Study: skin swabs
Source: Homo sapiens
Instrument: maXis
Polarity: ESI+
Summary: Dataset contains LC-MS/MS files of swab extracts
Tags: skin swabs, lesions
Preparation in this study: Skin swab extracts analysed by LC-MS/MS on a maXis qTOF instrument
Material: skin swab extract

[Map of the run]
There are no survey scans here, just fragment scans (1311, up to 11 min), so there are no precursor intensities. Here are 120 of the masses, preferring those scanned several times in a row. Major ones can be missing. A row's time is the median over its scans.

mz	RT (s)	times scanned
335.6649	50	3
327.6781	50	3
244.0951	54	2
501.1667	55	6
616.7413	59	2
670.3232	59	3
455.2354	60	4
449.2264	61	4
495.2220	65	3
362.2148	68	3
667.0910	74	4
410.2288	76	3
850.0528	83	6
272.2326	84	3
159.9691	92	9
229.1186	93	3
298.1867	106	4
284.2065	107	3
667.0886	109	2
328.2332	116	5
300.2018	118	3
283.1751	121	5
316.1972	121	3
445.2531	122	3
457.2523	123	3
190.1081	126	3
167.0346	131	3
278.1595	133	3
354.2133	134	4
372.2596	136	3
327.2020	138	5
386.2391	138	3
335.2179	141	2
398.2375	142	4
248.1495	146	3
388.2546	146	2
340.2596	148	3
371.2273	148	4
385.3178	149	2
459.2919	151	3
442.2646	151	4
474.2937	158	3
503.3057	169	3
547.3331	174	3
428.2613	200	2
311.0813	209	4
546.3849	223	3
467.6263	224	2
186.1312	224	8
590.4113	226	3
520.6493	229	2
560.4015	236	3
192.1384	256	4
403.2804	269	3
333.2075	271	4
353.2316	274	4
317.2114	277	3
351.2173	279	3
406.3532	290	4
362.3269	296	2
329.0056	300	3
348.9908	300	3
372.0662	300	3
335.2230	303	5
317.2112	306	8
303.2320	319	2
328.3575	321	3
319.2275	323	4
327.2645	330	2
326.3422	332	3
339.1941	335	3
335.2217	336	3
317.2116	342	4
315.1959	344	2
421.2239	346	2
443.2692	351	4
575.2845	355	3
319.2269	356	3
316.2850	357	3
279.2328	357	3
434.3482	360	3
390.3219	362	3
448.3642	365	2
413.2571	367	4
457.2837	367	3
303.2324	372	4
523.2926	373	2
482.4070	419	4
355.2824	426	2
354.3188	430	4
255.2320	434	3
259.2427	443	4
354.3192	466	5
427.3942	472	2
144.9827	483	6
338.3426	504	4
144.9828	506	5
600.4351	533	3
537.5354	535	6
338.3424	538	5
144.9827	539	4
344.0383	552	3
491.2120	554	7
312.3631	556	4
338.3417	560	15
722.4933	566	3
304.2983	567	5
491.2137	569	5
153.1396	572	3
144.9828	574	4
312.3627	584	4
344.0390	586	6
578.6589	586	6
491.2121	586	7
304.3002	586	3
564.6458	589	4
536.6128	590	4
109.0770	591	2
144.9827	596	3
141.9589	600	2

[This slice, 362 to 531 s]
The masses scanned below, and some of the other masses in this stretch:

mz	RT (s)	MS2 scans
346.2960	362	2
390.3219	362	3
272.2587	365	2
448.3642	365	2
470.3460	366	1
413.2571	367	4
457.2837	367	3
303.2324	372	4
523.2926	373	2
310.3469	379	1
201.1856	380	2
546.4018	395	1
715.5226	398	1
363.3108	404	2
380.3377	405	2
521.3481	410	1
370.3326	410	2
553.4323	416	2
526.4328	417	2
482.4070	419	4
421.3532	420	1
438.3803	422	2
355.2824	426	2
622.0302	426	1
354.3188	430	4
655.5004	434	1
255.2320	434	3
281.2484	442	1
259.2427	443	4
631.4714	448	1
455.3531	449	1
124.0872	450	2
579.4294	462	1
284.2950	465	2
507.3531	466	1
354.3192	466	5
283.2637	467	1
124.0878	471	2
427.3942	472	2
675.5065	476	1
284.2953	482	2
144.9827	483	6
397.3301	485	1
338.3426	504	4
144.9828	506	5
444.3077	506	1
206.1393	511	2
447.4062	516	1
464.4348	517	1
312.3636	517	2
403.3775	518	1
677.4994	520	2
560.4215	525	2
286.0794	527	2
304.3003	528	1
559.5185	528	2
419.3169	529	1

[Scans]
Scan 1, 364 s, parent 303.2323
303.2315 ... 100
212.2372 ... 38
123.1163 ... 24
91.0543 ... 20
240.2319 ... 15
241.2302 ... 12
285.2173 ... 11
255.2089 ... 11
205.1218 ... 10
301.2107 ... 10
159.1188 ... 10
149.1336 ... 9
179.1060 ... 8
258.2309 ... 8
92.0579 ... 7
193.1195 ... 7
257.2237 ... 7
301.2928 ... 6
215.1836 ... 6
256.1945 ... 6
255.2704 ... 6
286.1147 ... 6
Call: Best ion formula, uncertain: C20H31O2+.

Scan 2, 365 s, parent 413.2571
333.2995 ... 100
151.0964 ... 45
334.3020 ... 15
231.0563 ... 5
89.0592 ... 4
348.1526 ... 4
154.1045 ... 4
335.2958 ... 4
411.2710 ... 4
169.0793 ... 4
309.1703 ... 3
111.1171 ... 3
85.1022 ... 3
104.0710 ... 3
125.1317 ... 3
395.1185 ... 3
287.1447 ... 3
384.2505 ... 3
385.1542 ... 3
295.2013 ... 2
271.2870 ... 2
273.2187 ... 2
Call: Tentatively 2-[2-(2-tridecoxyethoxy)ethoxy]ethyl hydrogen sulfate, CCCCCCCCCCCCCOCCOCCOCCOS(=O)(=O)O or a related isomer (C19H40O7S, [M+H]+).
Assigned peaks: 333.2995: C19H41O4+ (SO3 lost) | 151.0964: C6H15O4+ | 89.0592: C4H9O2+

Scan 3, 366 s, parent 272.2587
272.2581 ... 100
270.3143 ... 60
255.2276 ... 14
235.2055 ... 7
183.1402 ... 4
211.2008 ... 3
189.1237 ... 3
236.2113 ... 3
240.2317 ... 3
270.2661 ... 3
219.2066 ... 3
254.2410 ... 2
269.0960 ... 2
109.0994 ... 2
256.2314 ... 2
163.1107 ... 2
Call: Composition C16H34NO2+; not identified further. A better scan would help confirm this.

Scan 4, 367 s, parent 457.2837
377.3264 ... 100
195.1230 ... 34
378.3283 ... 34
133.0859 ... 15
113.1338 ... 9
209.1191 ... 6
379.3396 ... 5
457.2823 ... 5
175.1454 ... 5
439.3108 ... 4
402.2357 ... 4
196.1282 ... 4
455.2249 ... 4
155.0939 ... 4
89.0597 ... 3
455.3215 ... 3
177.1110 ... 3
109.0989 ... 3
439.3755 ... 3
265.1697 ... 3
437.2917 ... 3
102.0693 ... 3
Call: Tentatively CCCCCCCCCCCCCOCCOCCOCCOCCOS(=O)(=O)O or a related isomer (C21H44O8S, [M+H]+).
Assigned peaks: 457.2823: precursor | 377.3264: C21H45O5+ (SO3 lost) | 195.1230: C8H19O5+ | 133.0859: C6H13O3+ | 113.1338: C8H17+

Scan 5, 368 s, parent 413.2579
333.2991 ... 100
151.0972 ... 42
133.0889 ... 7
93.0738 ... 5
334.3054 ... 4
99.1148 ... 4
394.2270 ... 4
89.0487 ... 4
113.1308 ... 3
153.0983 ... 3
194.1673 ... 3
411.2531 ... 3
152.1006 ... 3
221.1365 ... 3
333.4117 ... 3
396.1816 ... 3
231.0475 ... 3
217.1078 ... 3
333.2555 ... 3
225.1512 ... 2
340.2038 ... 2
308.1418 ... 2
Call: Ion C19H41O7S+, likely [M+H]+ of C19H40O7S; structure open. A better scan would help confirm this.
Candidates for C19H40O7S [M+H]+, with the chance of each: 2-[2-(2-tridecoxyethoxy)ethoxy]ethyl hydrogen sulfate, CCCCCCCCCCCCCOCCOCCOCCOS(=O)(=O)O: 0.39 | not listed: 0.61
Assigned peaks: 333.2991: C19H41O4+ (SO3 lost) | 151.0972: C6H15O4+

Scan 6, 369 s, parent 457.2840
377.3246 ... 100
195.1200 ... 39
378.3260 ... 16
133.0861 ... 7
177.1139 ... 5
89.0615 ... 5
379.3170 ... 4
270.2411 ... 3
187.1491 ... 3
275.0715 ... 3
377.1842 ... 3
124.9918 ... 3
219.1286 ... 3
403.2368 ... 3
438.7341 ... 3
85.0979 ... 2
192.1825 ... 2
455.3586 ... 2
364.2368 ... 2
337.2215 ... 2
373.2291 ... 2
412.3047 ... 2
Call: Tentatively CCCCCCCCCCCCCOCCOCCOCCOCCOS(=O)(=O)O or a related isomer (C21H44O8S, [M+H]+).
Assigned peaks: 377.3246: C21H45O5+ (SO3 lost) | 195.1200: C12H19S+ | 177.1139: C8H17O4+ | 133.0861: C6H13O3+ | 89.0615: C4H9O2+

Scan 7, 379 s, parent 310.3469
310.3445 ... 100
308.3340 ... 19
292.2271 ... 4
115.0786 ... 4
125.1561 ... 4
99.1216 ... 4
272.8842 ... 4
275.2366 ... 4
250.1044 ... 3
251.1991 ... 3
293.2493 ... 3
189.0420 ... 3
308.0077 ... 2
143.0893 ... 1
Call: Best ion formula, uncertain: C21H44N+.

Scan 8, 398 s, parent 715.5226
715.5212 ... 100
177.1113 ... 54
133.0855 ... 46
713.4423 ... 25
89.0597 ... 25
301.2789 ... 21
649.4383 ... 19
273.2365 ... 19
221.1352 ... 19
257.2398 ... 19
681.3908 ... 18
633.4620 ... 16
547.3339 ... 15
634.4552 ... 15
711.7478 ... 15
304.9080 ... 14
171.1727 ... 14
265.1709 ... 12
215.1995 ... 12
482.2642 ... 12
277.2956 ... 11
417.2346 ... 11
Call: Ion C36H75O13+, likely [M+H]+ of C36H74O13; structure open.

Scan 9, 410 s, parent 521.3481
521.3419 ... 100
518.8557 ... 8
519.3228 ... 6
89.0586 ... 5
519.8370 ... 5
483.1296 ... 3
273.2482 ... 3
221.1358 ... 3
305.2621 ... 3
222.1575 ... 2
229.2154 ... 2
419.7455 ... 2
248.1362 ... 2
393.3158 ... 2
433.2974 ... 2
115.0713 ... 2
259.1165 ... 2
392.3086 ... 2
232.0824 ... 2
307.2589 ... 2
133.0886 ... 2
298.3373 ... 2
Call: Neutral losses: C5H7NO3 to 392.3086. By mass alone: 89.0586 C4H9O2+. Commonly read as 89.0586 (polyethylene glycol unit), though other structures fit.

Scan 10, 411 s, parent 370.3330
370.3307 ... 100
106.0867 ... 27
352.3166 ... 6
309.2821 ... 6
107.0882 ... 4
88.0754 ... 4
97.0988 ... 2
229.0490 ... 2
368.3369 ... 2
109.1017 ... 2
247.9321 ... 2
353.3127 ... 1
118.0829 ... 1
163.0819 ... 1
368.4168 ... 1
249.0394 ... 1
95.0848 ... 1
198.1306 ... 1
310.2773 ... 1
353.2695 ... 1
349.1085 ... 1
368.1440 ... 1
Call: Best ion formula, uncertain: C22H44NO3+. A better scan would help confirm this.
Assigned peaks: 370.3307: precursor | 352.3166: C22H42NO2+ (H2O lost) | 310.2773: C19H36NO2+ (C3H8O lost) | 109.1017: C8H13+ | 106.0867: C4H12NO2+ | 95.0848: C7H11+ | 88.0754: C4H10NO+

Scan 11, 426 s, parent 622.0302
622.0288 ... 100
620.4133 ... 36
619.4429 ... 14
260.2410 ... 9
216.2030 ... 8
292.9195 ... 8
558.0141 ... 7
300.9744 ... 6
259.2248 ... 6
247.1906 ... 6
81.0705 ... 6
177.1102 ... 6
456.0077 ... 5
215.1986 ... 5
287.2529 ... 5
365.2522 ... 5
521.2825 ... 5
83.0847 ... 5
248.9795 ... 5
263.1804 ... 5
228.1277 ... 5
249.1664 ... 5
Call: Neutral losses: CH2O2 + H2O to 558.0141. By mass alone: 83.0847 C6H11+, 81.0705 C6H9+.

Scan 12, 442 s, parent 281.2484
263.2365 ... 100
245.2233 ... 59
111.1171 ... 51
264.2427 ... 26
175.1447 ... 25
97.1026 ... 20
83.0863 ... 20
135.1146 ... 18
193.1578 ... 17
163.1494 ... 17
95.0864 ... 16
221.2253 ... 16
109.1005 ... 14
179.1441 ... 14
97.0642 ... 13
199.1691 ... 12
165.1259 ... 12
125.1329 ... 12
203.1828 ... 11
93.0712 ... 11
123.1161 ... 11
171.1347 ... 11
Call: Ion C18H33O2+, likely [M+H]+ of C18H32O2; structure open.
Assigned peaks: 263.2365: C18H31O+ (H2O lost) | 245.2233: C18H29+ (2 H2O lost) | 221.2253: C16H29+ (C2H4O2 lost) | 199.1691: C12H23O2+ (C6H10 lost) | 193.1578: C13H21O+ (C5H12O lost) | 179.1441: C12H19O+ | 165.1259: C11H17O+ | 163.1494: C12H19+ | 125.1329: C9H17+ | 123.1161: C9H15+ | 111.1171: C8H15+ | 109.1005: C8H13+ | 97.1026: C7H13+ | 97.0642: C6H9O+ | 95.0864: C7H11+ | 93.0712: C7H9+ | 83.0863: C6H11+

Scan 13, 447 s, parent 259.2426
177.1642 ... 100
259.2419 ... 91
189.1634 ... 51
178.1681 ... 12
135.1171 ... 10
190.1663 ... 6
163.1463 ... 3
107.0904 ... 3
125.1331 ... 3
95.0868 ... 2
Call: Composition C19H31+; not identified further.
Candidates, with the chance of each: 5alpha-Androstan-3beta-ol, CC12CCCC1C1CCC3CC(O)CCC3(C)C1CC2 as [M+H-H2O]+: 0.08 | CCCC=CC=C(C)C=CC1=C(C)CCCC1(C)C as [M+H]+: 0.05 | not listed: 0.87
Assigned peaks: 259.2419: precursor | 189.1634: C14H21+ (C5H10 lost) | 177.1642: C13H21+ (C6H10 lost) | 135.1171: C10H15+

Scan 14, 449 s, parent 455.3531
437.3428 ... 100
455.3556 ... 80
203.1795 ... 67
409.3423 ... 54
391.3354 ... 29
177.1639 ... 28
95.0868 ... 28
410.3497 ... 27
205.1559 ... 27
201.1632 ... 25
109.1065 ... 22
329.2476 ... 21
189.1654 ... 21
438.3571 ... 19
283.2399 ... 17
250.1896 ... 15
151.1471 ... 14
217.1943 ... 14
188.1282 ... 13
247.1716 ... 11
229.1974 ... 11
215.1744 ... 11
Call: Composition C30H47O3+; not identified further. Likely class: Prenol lipids.
Assigned peaks: 455.3556: precursor | 437.3428: C30H45O2+ (H2O lost) | 409.3423: C29H45O+ (CH2O2 lost) | 391.3354: C29H43+ (CH2O2 + H2O lost) | 329.2476: C22H33O2+ | 283.2399: C21H31+ | 247.1716: C16H23O2+ | 229.1974: C17H25+ | 217.1943: C16H25+ | 203.1795: C15H23+ | 201.1632: C15H21+ | 189.1654: C14H21+ | 177.1639: C13H21+ | 151.1471: C11H19+ | 95.0868: C7H11+

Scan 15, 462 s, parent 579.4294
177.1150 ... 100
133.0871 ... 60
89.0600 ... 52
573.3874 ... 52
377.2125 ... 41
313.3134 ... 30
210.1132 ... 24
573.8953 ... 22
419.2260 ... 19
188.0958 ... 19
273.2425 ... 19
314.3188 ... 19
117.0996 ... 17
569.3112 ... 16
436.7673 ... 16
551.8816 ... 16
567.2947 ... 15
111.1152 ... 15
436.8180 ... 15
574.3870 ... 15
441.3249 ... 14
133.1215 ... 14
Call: By mass alone: 133.1215 C7H17O2+, 111.1152 C8H15+, 89.0600 C4H9O2+. Commonly read as 89.0600 (polyethylene glycol unit), though other structures fit.

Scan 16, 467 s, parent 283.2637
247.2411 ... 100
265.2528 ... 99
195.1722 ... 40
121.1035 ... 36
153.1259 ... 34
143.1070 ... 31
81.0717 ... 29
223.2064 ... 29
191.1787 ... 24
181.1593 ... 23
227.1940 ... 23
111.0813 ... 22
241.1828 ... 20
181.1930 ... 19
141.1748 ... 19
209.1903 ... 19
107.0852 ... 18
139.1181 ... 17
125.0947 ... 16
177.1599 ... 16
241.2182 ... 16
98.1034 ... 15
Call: Composition C18H35O2+; not identified further.
Assigned peaks: 265.2528: C18H33O+ (H2O lost) | 247.2411: C18H31+ (2 H2O lost) | 241.2182: C15H29O2+ (C3H6 lost) | 223.2064: C15H27O+ (C3H8O lost) | 209.1903: C14H25O+ (C4H10O lost) | 195.1722: C13H23O+ (C5H12O lost) | 181.1930: C13H25+ | 181.1593: C12H21O+ | 153.1259: C10H17O+ | 143.1070: C8H15O2+ | 125.0947: C8H13O+ | 111.0813: C7H11O+ | 107.0852: C8H11+ | 81.0717: C6H9+

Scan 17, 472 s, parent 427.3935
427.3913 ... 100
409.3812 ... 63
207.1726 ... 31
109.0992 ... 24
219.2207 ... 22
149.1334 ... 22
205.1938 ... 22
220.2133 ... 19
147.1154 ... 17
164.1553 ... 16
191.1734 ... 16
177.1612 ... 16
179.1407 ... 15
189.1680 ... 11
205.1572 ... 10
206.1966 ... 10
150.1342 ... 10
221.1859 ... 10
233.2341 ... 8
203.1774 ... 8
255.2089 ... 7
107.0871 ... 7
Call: Composition C30H51O+; not identified further.
Candidates for C30H50O [M+H]+, with the chance of each: cycloartenol, CC(C)=CCCC(C)C1CCC2(C)C3CCC4C(C)(C)C(O)CCC45CC35CCC12C: 0.10 | Isoarborinol, CC(C)C1CCC2C1(C)CCC1(C)C3CCC4C(C)(CCC(O)C4(C)C)C3=CCC21C: 0.05 | Butyrospermol, CC(C)=CCCC(C)C1CCC2(C)C3=CCC4C(C)(C)C(O)CCC4(C)C3CCC12C: 0.04 | not listed: 0.81
Assigned peaks: 427.3913: precursor | 409.3812: C30H49+ (H2O lost) | 255.2089: C19H27+ | 207.1726: C14H23O+ | 205.1938: C15H25+ | 205.1572: C14H21O+ | 203.1774: C15H23+ | 179.1407: C12H19O+ | 149.1334: C11H17+ | 147.1154: C11H15+ | 109.0992: C8H13+ | 107.0871: C8H11+

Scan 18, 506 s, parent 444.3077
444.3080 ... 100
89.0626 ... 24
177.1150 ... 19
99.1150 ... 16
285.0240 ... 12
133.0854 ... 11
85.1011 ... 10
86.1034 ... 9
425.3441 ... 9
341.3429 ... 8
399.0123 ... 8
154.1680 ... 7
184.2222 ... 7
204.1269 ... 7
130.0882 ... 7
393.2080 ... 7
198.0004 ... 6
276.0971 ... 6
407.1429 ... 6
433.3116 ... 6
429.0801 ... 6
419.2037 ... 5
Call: By mass alone: 99.1150 C7H15+, 85.1011 C6H13+.

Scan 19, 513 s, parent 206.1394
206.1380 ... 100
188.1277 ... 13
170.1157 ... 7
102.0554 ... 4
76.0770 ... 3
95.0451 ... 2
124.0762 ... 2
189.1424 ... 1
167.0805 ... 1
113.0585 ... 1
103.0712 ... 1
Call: [M+H]+ of C9H19NO4. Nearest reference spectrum Dexpanthenol, CC(C)(CO)C(O)C(=O)NCCCO; the fit is partial, so an isomer is as likely.
Assigned peaks: 206.1380: precursor | 188.1277: C9H18NO3+ (H2O lost) | 170.1157: C9H16NO2+ (2 H2O lost) | 124.0762: C7H10NO+ | 113.0585: C6H9O2+ | 102.0554: C4H8NO2+ | 76.0770: C3H10NO+

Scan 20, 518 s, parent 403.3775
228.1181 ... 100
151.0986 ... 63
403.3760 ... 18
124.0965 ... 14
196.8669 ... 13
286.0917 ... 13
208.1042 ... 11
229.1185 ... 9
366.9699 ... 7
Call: Best ion formula, uncertain: C24H51O4+. A better scan would help confirm this. Some main peaks are unassigned, so the spectrum may be mixed.

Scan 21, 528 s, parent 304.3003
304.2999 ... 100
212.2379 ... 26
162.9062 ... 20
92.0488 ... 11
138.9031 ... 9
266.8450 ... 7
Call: Composition C21H38N+; not identified further.
Assigned peaks: 304.2999: precursor | 212.2379: C14H30N+ (C7H8 lost) | 92.0488: C6H6N+

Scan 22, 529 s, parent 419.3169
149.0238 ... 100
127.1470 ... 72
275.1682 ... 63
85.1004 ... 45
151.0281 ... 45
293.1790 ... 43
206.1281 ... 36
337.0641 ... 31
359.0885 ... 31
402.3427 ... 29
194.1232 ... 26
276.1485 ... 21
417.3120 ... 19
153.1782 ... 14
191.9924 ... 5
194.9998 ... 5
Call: Best ion formula, uncertain: C26H43O4+.

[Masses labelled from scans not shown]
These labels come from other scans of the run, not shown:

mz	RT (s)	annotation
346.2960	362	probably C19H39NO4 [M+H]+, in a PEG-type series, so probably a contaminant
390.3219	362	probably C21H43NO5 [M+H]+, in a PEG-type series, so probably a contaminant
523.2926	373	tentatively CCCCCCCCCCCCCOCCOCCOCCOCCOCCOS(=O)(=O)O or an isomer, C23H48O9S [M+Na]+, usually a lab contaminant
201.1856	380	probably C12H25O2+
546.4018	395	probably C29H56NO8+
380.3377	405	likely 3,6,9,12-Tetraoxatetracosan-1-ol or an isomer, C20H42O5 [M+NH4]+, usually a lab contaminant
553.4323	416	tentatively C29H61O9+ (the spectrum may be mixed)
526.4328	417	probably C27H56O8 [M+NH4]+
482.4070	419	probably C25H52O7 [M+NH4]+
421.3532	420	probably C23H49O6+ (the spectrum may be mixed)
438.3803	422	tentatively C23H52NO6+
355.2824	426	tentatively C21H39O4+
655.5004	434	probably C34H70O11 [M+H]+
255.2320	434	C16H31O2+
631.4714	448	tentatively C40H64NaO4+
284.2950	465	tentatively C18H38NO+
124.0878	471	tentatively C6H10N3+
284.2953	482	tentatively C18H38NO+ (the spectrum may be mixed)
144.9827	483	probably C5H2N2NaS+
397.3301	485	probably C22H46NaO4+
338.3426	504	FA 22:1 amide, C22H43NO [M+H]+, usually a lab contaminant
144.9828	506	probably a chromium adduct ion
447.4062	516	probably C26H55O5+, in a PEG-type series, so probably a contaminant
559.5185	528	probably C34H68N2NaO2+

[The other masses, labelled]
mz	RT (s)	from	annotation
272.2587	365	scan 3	probably C16H34NO2+
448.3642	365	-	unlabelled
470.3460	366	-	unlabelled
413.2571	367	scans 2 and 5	tentatively 2-[2-(2-tridecoxyethoxy)ethoxy]ethyl hydrogen sulfate or an isomer, C19H40O7S [M+H]+, usually a lab contaminant
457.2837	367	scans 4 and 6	tentatively CCCCCCCCCCCCCOCCOCCOCCOCCOS(=O)(=O)O or an isomer, C21H44O8S [M+H]+, usually a lab contaminant
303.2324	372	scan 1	tentatively C20H31O2+
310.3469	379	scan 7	tentatively C21H44N+
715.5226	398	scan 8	probably C36H74O13 [M+H]+
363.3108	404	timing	probably [M+H]+ of the molecule that gives 380.3377 (likely 3,6,9,12-Tetraoxatetracosan-1-ol or an isomer), usually a lab contaminant
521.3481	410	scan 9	unlabelled
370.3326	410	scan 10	tentatively C22H44NO3+
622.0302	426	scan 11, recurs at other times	unlabelled (perhaps background, or a peak's tail)
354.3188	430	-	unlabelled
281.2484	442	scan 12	probably C18H32O2 [M+H]+
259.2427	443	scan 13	C19H31+
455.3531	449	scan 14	C30H47O3+
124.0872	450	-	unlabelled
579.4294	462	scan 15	unlabelled
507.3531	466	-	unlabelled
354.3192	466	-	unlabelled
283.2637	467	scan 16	C18H35O2+
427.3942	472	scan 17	C30H51O+
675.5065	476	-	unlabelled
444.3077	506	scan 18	unlabelled
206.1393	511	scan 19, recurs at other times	tentatively Dexpanthenol or an isomer, C9H19NO4 [M+H]+ (perhaps background, or a peak's tail)
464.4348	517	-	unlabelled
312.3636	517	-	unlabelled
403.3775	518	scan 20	tentatively C24H51O4+ (the spectrum may be mixed), in a PEG-type series, so probably a contaminant
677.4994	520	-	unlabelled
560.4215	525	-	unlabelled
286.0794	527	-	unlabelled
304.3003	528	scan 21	C21H38N+
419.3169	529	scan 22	tentatively C26H43O4+

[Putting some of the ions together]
- At 405 s, 2 masses probably come from one molecule, likely 3,6,9,12-Tetraoxatetracosan-1-ol or an isomer (C20H42O5), usually a lab contaminant: 380.3377 [M+NH4]+ and 363.3108 [M+H]+.